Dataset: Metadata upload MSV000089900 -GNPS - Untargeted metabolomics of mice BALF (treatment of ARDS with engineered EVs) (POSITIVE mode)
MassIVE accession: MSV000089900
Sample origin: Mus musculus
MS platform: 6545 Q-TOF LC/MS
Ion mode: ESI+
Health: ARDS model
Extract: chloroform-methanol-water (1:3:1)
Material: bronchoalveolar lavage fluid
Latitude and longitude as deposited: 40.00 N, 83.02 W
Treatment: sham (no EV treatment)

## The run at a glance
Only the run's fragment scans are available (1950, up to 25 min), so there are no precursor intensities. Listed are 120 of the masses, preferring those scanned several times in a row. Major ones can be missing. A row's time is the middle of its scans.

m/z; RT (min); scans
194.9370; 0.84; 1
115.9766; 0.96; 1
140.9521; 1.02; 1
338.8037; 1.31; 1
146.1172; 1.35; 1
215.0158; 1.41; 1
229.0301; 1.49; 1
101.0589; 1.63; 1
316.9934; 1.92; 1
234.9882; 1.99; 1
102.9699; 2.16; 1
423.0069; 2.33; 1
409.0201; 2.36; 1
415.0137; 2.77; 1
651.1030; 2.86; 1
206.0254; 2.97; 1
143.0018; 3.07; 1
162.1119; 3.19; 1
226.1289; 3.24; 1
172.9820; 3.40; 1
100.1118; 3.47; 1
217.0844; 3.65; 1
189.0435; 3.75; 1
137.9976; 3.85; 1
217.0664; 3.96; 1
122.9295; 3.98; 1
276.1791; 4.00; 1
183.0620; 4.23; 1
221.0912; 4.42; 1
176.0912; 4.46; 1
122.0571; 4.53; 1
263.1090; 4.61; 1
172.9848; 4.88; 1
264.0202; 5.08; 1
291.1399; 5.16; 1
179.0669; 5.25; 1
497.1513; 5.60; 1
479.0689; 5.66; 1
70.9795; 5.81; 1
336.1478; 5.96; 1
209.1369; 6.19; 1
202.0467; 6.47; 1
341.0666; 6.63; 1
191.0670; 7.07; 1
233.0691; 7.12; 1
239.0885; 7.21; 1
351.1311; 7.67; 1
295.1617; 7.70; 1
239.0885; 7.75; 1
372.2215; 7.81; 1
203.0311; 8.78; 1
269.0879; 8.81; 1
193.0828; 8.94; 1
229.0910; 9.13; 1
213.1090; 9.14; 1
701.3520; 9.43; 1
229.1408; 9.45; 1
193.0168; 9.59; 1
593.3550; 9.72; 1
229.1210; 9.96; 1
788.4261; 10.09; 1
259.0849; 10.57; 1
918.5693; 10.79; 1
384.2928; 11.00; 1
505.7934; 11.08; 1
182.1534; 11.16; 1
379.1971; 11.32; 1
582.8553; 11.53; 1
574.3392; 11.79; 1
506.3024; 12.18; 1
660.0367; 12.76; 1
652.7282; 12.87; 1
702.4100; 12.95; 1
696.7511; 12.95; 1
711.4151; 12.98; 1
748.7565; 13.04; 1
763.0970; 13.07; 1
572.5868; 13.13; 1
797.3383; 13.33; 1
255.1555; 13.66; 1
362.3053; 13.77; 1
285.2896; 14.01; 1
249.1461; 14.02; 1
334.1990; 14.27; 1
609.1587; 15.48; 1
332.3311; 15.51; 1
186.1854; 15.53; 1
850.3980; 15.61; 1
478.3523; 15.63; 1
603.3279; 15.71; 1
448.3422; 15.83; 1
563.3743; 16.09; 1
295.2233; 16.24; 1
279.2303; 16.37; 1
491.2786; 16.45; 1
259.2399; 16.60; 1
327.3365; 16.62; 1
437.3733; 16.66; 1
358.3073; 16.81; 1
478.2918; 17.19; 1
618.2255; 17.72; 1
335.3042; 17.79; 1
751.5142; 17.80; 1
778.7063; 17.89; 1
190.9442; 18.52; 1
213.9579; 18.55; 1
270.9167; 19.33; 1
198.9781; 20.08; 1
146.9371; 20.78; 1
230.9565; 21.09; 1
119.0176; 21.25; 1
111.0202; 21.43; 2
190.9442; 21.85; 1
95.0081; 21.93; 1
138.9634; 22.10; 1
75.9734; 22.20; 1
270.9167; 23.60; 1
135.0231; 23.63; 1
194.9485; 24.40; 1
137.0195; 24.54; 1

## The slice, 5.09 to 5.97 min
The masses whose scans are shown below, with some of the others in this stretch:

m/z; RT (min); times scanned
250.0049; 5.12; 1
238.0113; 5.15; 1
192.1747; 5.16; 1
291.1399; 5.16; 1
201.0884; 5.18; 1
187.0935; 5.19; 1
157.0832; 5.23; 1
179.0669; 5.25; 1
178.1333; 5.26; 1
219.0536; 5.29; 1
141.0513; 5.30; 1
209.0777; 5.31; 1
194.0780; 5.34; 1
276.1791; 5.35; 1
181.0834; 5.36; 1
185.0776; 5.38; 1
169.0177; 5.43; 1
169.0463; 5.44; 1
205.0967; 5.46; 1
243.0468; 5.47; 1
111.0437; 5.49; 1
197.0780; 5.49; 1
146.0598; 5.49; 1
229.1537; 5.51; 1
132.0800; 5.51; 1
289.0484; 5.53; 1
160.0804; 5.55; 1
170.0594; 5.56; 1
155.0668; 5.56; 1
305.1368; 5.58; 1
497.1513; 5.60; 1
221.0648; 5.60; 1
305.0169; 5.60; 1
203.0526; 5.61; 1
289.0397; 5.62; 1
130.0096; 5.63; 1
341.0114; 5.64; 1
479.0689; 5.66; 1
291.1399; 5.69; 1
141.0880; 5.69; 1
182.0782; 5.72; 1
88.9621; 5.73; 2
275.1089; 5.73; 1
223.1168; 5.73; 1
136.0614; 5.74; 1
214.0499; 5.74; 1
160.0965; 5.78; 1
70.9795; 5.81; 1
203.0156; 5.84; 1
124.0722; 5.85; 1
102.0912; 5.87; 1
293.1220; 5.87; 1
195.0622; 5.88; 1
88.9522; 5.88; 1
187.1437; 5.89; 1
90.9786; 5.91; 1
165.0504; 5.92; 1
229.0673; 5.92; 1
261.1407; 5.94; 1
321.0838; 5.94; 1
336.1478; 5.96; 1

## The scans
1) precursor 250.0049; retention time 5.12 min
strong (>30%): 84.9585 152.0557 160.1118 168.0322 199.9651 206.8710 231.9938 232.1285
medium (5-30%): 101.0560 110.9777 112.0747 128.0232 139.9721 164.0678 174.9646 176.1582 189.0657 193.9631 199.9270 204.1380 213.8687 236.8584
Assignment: Peaks explained: 231.9938 C4H10NO6S2+, 168.0322 C4H10NO4S+. Tentative composition C4H12NO7S2+. Much of the strong signal is not assigned to this ion.

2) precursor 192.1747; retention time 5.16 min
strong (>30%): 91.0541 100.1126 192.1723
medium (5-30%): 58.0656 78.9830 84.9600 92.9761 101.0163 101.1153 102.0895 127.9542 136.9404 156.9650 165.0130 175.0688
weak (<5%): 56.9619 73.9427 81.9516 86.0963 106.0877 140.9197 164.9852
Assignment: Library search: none. Candidate ion formulas, none certain: C13H22N+, score 0.53. If right, neutral C13H21N, [M+H]+.

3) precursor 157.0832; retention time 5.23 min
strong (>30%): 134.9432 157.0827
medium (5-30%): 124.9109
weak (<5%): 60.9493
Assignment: Composition C6H14NaO3+; not identified further. Another ion of the same compound would help confirm this.

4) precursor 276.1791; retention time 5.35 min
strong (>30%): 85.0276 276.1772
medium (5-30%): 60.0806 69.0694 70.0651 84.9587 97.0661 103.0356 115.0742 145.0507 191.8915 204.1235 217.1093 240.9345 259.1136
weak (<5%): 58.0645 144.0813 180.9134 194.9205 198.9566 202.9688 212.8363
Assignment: Fragments are those of a acylcarnitine. Mass fits CAR 6:0;O, C13H25NO5, as [M+H]+.

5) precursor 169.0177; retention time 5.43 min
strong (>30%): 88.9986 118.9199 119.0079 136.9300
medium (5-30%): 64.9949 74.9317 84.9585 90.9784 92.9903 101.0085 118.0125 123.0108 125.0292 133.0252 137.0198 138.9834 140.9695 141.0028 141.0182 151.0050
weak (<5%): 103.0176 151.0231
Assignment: Reads as calcium adduct ion (CaC3H12NO2Cl+).

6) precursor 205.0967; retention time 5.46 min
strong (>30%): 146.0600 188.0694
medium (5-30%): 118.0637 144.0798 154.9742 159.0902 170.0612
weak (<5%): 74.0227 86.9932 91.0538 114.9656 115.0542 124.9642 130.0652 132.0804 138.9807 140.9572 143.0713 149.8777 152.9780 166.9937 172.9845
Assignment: Losses: H3N (ammonia) to 188.0694, CH2O2 (formic acid (or H2O + CO)) to 159.0902. Characteristic ions: 159.0902 tryptophan immonium. Level 2: Tryptophan | C11H12N2O2 | [M+H]+ | NC(Cc1c[nH]c2ccccc12)C(=O)O Ambiguous: O=C(O)CNCc1c[nH]c2ccccc12 fits too. Compound class: Indoles and derivatives.

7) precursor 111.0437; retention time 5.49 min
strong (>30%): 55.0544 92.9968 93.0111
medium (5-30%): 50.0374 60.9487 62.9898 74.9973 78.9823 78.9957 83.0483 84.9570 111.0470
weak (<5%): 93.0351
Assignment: Fragment formulas: 83.0483 C5H7O+, 55.0544 C4H7+. Tentative composition C6H7O2+. Much of the strong signal is not assigned to this ion.

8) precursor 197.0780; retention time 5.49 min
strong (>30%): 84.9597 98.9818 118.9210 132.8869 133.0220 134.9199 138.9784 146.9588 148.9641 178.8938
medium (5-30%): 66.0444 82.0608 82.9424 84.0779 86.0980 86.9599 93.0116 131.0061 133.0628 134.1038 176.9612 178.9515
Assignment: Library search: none. No confident formula. Neutral losses: CH2O2 + H2O to 133.0628.

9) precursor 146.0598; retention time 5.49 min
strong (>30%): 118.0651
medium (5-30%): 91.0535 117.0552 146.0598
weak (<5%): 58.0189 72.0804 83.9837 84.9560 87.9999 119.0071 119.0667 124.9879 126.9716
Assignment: Composition C9H8NO+; not identified further. A better scan would help confirm this.

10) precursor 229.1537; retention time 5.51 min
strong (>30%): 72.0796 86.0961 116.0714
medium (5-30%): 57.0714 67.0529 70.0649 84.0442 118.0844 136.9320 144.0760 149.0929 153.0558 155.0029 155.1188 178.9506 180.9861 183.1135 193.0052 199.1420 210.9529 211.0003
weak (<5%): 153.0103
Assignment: Composition C11H21N2O3+; not identified further. A better scan would help confirm this.

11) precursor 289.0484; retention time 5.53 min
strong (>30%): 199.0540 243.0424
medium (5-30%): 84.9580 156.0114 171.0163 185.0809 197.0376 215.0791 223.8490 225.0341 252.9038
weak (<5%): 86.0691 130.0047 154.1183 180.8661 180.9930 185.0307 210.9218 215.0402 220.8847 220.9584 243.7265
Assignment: C10H13N2O6S+; most likely C10H12N2O6S as [M+H]+. No structure assigned.

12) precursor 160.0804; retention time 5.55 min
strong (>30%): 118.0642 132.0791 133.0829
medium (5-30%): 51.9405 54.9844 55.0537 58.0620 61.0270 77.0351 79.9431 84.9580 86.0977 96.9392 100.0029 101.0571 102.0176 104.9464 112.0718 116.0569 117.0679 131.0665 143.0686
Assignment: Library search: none. No confident formula.

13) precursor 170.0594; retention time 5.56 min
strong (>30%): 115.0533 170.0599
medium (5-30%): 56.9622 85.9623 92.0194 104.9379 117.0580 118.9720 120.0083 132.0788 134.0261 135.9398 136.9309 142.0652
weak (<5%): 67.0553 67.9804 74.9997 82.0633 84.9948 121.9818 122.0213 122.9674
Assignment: Tentative composition C11H8NO+.

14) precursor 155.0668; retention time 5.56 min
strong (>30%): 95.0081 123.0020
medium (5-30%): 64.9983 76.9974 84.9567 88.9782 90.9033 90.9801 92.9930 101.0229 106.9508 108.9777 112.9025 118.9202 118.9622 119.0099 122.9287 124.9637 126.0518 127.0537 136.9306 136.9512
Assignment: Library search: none. No confident formula.

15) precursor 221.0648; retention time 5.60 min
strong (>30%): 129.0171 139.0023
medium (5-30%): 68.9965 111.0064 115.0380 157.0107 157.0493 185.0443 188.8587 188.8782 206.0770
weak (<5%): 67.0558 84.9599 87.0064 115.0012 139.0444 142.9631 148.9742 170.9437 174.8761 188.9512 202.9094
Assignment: C8H13O7+; most likely C8H12O7 as [M+H]+. No structure assigned. Likely class: Carboxylic acids and derivatives.
Structure candidates for C8H12O7 [M+H]+, most likely first: 2-(2-ethoxy-2-oxoethyl)-2-hydroxybutanedioic acid, CCOC(=O)CC(O)(CC(=O)O)C(=O)O, p=0.40; Citronensauredimethylester, COC(=O)CC(O)(CC(=O)OC)C(=O)O, p=0.04; 3-ethoxycarbonyl-3-hydroxypentanedioic acid, CCOC(=O)C(O)(CC(=O)O)CC(=O)O, p=0.03; not listed, p=0.53

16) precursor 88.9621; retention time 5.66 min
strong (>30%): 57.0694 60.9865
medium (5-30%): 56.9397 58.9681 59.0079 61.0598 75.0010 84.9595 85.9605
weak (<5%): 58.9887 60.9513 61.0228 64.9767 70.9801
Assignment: Likely inorganic or metal-containing ion.

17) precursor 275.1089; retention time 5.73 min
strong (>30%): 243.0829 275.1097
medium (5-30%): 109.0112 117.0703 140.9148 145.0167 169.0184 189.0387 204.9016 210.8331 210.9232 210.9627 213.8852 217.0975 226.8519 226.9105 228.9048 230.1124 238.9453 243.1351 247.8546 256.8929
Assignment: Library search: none. No confident formula. Neutral losses: CH4O to 243.0829.

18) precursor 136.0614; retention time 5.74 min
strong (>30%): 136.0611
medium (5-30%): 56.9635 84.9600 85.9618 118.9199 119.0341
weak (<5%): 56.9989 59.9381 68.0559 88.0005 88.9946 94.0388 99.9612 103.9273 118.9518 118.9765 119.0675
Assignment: Composition C5H6N5+; not identified further.

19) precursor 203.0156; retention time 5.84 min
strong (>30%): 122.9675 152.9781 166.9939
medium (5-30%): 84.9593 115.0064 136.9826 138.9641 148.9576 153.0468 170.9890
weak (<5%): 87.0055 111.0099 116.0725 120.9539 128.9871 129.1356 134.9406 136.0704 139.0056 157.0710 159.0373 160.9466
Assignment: Likely inorganic or metal-containing ion.

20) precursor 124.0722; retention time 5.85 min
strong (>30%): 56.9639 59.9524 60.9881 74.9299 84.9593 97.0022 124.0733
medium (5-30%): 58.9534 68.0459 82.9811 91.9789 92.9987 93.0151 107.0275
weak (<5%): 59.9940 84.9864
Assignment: Tentative composition C5H11NNaO+. Another ion of the same compound would help confirm this. Much of the strong signal is not assigned to this ion.

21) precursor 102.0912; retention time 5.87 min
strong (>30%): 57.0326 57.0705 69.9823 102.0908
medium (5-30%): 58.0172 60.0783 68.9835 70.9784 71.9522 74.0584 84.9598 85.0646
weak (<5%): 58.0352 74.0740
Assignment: Composition C5H12NO+; not identified further.

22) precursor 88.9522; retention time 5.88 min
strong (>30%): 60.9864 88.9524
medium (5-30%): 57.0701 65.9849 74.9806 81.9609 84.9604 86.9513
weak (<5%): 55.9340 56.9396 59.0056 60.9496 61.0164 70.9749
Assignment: Likely inorganic or metal-containing ion.

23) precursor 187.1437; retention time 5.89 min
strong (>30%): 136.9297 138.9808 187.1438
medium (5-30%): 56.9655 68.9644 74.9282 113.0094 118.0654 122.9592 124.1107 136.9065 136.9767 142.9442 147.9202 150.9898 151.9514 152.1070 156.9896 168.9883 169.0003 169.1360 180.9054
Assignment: Assigned ions: 152.1070 C9H14NO+, 124.1107 C8H14N+. Tentative composition C9H19N2O2+. Much of the strong signal is not assigned to this ion.

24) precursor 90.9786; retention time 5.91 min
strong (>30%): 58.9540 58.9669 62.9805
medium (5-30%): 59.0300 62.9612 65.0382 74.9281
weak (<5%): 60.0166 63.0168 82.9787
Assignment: Likely salt cluster ion.

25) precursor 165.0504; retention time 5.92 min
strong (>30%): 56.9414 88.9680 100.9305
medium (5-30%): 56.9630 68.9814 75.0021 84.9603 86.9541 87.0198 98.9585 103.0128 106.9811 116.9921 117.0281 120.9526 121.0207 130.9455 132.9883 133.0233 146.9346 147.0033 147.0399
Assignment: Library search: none. No confident formula. Neutral losses: H2O to 147.0399, CH4O to 133.0233.

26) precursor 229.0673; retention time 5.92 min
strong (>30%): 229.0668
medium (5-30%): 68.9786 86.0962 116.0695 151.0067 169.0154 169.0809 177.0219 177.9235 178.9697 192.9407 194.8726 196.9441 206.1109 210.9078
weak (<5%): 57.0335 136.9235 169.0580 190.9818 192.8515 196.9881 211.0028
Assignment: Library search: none. No confident formula.

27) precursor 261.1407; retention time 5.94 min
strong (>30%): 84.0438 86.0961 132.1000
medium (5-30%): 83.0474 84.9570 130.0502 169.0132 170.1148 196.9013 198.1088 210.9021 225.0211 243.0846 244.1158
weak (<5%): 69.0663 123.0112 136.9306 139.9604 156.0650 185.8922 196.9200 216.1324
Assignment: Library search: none. No confident formula.

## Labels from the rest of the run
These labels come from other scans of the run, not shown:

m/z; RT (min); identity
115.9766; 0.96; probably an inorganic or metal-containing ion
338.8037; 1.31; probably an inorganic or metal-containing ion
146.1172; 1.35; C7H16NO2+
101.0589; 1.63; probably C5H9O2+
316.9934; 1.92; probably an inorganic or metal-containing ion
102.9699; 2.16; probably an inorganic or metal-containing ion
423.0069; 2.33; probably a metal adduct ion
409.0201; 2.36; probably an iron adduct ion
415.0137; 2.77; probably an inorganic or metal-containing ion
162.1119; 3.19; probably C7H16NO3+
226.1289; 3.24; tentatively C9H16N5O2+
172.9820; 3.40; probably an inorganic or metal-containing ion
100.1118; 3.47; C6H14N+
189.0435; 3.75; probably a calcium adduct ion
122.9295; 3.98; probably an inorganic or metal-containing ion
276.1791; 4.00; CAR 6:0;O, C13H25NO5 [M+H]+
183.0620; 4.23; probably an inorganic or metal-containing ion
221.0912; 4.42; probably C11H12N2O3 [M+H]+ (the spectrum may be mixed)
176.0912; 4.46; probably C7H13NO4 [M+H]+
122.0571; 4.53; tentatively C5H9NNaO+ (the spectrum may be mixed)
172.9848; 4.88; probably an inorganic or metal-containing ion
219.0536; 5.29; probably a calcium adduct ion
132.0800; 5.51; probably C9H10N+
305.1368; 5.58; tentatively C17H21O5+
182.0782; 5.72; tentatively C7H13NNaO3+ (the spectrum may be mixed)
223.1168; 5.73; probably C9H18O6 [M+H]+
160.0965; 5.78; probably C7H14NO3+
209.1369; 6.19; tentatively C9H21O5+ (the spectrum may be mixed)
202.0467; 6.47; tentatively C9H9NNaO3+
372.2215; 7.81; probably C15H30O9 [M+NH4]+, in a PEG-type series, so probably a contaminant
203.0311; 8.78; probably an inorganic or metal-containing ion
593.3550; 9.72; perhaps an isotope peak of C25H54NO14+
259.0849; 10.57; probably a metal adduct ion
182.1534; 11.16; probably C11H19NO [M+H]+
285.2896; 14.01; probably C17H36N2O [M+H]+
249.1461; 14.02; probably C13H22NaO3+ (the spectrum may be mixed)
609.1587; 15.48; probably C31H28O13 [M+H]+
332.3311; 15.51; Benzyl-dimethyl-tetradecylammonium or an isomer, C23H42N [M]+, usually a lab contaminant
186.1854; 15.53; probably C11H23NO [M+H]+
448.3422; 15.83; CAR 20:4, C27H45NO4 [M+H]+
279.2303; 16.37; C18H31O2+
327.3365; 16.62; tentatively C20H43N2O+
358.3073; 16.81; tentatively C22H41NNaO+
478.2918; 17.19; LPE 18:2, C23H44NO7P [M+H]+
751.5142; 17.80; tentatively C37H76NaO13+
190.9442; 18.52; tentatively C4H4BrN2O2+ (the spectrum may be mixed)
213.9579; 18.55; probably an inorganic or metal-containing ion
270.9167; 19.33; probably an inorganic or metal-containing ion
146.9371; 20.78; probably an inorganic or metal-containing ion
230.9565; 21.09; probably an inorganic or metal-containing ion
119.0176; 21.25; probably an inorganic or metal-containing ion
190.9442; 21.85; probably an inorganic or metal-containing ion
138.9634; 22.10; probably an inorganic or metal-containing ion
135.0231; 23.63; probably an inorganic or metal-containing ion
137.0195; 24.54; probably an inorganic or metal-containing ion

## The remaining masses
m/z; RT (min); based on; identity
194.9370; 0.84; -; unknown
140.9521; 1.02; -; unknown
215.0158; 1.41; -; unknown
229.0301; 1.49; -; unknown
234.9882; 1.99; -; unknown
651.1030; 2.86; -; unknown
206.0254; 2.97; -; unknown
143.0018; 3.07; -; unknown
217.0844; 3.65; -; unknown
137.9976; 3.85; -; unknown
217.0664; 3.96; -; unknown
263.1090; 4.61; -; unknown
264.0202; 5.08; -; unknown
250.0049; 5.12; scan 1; tentatively C4H12NO7S2+ (the spectrum may be mixed)
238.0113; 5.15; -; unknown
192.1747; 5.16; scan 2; unknown
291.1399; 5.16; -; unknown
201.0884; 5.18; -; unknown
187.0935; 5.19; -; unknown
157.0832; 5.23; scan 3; probably C6H14NaO3+
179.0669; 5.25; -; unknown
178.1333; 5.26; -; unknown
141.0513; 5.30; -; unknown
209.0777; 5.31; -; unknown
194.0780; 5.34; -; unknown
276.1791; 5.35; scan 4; CAR 6:0;O, C13H25NO5 [M+H]+
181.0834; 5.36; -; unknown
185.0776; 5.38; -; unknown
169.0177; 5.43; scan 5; probably a calcium adduct ion
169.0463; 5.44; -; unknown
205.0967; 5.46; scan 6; putatively Tryptophan or an isomer, C11H12N2O2 [M+H]+
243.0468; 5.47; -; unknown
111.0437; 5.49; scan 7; tentatively C6H7O2+ (the spectrum may be mixed)
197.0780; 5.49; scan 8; unknown
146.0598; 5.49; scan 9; probably C9H8NO+
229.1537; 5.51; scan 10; probably C11H21N2O3+
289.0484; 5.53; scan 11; probably C10H12N2O6S [M+H]+
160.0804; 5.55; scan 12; unknown
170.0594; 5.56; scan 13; tentatively C11H8NO+
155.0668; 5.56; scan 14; unknown
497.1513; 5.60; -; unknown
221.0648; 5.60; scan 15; probably C8H12O7 [M+H]+
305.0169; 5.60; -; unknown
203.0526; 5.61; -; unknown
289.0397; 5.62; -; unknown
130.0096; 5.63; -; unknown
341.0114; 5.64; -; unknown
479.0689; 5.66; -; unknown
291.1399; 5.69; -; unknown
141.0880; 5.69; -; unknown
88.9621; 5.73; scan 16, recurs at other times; probably an inorganic or metal-containing ion (perhaps background, or a peak's tail)
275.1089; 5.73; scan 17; unknown
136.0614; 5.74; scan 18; probably C5H6N5+
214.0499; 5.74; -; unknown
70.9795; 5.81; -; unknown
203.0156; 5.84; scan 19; probably an inorganic or metal-containing ion
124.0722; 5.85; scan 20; tentatively C5H11NNaO+ (the spectrum may be mixed)
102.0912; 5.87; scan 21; probably C5H12NO+
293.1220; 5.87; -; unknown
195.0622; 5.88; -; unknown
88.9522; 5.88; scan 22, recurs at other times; probably an inorganic or metal-containing ion (perhaps background, or a peak's tail)
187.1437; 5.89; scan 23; tentatively C9H19N2O2+ (the spectrum may be mixed)
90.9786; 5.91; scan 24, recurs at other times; probably a salt cluster ion (perhaps background, or a peak's tail)
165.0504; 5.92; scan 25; unknown
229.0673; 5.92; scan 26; unknown
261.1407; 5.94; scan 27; unknown
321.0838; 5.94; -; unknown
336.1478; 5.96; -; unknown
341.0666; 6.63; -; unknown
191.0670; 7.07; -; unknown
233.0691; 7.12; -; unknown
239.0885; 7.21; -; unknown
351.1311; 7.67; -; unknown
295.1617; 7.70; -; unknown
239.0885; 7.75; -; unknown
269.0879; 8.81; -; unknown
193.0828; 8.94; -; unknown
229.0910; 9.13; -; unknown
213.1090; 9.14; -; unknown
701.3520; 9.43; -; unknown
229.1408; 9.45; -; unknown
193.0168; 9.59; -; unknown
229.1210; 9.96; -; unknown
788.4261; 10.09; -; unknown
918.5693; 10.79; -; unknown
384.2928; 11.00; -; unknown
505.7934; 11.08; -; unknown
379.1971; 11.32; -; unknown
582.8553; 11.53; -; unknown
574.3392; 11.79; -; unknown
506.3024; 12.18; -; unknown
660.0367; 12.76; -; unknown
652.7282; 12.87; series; likely an ethoxylated polymer, one of a series with steps of C2H4O
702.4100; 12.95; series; likely an ethoxylated polymer, one of a series with steps of C2H4O
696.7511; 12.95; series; likely an ethoxylated polymer, one of a series with steps of C2H4O
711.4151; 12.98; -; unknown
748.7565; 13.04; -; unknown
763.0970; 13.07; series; likely an ethoxylated polymer, one of a series with steps of C2H4O
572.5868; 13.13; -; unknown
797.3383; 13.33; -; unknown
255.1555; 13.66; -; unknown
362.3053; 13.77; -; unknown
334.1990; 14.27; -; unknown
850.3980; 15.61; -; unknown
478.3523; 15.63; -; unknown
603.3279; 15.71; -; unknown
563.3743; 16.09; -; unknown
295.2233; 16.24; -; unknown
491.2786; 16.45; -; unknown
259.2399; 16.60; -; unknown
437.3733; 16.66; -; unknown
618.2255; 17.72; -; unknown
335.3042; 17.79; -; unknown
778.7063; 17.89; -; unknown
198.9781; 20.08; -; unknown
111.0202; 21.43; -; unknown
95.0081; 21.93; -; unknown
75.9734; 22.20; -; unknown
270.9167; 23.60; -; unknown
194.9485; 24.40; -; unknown